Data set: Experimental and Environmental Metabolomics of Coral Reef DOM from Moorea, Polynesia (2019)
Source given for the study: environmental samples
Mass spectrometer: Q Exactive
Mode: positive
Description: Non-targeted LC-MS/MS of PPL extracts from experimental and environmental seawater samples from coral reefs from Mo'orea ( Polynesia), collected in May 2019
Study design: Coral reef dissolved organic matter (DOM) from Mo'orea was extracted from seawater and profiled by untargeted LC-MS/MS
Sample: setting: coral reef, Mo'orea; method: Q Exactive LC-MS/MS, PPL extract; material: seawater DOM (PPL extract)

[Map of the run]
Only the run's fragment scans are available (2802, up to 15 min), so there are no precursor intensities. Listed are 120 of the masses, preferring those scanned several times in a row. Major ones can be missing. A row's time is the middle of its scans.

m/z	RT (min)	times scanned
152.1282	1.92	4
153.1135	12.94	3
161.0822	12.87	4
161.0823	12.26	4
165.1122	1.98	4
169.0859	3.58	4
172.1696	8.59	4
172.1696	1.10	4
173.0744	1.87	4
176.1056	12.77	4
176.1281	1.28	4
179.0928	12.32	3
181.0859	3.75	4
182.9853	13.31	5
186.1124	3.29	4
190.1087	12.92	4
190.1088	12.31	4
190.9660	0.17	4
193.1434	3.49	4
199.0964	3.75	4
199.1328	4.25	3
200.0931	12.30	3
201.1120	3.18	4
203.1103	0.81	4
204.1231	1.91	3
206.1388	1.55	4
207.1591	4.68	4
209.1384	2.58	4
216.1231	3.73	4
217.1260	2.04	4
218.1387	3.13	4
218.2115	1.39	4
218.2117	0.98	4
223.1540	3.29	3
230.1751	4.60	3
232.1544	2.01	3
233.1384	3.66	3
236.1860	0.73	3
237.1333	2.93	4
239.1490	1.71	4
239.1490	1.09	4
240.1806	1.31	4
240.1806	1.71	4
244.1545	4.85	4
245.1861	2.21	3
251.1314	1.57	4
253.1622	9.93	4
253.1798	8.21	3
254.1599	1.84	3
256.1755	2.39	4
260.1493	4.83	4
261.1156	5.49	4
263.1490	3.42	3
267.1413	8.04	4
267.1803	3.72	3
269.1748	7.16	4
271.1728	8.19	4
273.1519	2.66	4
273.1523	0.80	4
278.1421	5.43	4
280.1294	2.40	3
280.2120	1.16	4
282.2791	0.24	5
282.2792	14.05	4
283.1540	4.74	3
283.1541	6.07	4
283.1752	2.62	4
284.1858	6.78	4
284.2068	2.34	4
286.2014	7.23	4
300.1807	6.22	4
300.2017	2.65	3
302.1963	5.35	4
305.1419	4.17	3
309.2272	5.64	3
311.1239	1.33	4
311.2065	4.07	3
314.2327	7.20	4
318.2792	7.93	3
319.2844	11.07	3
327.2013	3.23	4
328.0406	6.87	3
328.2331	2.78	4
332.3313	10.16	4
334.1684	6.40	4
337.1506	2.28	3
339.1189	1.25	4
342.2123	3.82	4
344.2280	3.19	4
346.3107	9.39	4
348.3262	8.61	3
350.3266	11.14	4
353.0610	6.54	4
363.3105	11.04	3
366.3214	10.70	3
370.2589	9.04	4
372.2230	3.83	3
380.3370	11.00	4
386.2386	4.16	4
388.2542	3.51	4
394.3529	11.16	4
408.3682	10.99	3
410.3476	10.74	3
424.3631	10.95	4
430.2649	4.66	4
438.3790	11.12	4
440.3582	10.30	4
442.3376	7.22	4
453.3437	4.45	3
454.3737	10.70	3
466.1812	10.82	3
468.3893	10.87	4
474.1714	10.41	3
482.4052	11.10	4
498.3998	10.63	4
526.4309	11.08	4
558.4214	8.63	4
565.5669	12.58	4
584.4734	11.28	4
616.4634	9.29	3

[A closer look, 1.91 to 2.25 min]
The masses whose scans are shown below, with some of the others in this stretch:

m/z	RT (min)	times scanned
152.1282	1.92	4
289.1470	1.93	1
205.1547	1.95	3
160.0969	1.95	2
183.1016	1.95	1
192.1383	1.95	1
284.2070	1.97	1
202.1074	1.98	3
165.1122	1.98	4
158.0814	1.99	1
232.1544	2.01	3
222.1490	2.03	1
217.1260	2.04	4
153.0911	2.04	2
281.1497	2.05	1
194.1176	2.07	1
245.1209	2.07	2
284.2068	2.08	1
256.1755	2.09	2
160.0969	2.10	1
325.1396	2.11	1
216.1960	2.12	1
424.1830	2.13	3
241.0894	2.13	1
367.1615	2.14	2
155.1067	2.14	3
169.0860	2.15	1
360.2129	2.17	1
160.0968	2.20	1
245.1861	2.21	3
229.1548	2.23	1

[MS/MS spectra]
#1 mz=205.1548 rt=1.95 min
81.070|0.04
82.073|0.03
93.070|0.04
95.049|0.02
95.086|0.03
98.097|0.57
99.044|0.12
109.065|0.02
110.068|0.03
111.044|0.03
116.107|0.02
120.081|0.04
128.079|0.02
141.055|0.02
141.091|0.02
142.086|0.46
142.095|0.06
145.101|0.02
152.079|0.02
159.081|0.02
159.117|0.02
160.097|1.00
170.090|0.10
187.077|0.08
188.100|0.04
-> Composition C9H21N2O3+; not identified further.

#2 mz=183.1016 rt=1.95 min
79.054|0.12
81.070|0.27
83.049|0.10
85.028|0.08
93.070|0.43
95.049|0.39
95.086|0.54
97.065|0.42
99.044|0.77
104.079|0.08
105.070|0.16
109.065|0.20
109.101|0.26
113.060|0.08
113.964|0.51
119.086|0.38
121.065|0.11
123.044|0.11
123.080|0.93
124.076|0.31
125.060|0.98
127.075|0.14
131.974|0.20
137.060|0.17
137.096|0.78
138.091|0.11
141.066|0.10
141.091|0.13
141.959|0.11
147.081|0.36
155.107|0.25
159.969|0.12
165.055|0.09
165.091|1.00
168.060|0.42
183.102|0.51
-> Composition C10H15O3+; not identified further.

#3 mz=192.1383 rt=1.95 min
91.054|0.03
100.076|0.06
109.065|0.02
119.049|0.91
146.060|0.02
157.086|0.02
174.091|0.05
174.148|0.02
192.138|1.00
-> Composition C12H18NO+; not identified further.

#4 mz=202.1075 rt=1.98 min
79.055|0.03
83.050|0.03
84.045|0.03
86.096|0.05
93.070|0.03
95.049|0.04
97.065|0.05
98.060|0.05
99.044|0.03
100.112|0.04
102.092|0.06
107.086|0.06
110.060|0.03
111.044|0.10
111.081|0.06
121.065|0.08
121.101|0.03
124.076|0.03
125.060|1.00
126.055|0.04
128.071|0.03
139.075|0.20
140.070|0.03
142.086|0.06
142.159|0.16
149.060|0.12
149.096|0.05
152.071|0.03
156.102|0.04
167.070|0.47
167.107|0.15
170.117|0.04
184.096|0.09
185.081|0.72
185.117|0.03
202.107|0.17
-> Composition C9H16NO4+; not identified further.

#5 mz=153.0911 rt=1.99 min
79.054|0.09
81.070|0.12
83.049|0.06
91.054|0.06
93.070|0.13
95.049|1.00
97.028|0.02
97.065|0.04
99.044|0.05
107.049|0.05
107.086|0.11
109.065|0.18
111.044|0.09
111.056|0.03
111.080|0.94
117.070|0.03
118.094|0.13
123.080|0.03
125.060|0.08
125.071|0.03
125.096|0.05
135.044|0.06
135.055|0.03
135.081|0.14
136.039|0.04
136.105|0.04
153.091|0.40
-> Composition C9H13O2+; not identified further.

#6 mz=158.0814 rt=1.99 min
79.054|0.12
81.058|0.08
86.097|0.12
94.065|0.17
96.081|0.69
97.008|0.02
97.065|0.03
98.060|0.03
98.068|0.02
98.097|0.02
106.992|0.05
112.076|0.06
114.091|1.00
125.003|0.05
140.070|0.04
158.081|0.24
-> Composition C7H12NO3+; not identified further. May be an in-source fragment.

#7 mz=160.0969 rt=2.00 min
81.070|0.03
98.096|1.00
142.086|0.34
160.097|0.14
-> Likely formula C7H13NO3 ([M+H]+, ion C7H14NO3+).

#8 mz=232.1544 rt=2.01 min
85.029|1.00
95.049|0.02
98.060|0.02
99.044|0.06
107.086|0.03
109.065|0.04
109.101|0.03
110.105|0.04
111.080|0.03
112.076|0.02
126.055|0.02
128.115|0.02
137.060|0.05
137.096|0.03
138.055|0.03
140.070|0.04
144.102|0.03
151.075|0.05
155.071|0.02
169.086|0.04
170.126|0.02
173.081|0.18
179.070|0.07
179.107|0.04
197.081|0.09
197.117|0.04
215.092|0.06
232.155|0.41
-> Fragments are those of a acylcarnitine. Mass fits CAR 4:0, C11H21NO4, as [M+H]+.

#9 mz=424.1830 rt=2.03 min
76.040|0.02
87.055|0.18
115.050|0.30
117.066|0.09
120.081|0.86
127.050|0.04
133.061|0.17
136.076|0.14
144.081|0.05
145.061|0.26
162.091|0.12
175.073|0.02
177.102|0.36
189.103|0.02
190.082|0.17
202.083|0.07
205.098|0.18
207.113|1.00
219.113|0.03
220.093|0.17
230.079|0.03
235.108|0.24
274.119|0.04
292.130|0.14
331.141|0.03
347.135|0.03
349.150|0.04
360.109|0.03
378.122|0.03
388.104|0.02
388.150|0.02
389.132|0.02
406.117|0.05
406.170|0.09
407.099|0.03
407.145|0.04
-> Likely formula C18H25N5O7 ([M+H]+, ion C18H26N5O7+). Likely class: Polypeptides.
Structure candidates for C18H25N5O7 [M+H]+, most likely first:
- NC(CO)C(=O)NC(Cc1ccccc1)C(=O)NCC(=O)NCC(=O)NCC(=O)O (in silico) (17%)
- not listed (83%)

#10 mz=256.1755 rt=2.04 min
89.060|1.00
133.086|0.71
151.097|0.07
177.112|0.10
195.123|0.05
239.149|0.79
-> pentaethylene glycol, OCCOCCOCCOCCOCCO; C10H22O6, [M+NH4]+. No standard was run.
Structure candidates for C10H22O6 [M+NH4]+, most likely first:
- pentaethylene glycol, OCCOCCOCCOCCOCCO (91%)
- not listed (9%)

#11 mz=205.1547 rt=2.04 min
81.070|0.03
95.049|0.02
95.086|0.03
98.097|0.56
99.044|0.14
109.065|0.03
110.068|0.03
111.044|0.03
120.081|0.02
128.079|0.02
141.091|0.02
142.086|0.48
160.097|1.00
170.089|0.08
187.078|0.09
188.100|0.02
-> Composition C9H21N2O3+; not identified further.

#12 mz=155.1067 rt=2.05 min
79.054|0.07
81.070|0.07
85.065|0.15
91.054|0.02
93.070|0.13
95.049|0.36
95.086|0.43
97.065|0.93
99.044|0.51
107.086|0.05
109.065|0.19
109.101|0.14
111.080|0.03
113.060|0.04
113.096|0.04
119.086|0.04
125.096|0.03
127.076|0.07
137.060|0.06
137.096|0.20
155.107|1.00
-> Composition C9H15O2+; not identified further.

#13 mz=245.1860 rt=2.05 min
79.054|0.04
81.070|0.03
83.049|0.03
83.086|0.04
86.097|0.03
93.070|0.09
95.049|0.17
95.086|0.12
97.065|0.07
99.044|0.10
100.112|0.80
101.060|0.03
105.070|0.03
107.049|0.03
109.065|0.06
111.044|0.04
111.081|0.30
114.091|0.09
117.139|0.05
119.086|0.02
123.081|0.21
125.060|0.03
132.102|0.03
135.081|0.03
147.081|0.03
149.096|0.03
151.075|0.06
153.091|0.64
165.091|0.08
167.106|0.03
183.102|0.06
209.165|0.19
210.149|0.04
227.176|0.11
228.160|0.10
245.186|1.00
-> Likely formula C12H24N2O3 ([M+H]+, ion C12H25N2O3+).

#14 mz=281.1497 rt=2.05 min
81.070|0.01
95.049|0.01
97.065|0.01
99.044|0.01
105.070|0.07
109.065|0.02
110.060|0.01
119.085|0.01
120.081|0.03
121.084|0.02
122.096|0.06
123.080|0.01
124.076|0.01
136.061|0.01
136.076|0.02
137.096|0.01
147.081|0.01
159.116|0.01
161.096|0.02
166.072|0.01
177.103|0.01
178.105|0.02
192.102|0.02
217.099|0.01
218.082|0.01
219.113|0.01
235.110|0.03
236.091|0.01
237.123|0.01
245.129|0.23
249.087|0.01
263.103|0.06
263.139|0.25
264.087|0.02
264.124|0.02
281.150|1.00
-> Composition C14H21N2O4+; not identified further.

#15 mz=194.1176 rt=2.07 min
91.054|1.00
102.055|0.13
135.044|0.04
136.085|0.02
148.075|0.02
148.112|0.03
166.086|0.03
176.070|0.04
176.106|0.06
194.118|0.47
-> Composition C11H16NO2+; not identified further.

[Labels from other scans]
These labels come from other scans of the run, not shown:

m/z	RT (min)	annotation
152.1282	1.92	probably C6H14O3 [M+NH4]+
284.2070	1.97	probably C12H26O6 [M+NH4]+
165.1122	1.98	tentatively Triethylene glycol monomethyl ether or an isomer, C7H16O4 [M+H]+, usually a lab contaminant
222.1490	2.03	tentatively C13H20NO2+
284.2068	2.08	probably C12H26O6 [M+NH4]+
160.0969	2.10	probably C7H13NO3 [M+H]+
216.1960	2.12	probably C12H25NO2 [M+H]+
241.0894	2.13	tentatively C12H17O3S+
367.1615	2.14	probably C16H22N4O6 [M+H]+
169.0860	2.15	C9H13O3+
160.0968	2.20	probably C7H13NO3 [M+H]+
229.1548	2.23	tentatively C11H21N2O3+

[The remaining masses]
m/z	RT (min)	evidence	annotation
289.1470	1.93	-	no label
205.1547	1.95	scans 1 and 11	C9H21N2O3+
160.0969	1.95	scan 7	probably C7H13NO3 [M+H]+
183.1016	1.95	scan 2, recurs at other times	C10H15O3+ (perhaps background, or a peak's tail)
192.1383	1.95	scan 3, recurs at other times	C12H18NO+ (perhaps background, or a peak's tail)
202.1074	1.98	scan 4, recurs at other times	C9H16NO4+ (perhaps background, or a peak's tail)
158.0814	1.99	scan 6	C7H12NO3+
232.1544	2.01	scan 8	CAR 4:0, C11H21NO4 [M+H]+
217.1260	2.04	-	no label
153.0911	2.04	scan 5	C9H13O2+
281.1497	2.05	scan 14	C14H21N2O4+
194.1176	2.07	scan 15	C11H16NO2+
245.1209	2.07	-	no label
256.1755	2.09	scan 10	pentaethylene glycol, C10H22O6 [M+NH4]+, usually a lab contaminant
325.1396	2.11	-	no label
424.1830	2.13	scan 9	probably C18H25N5O7 [M+H]+
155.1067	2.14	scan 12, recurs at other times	C9H15O2+ (perhaps background, or a peak's tail)
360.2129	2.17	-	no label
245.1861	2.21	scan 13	probably C12H24N2O3 [M+H]+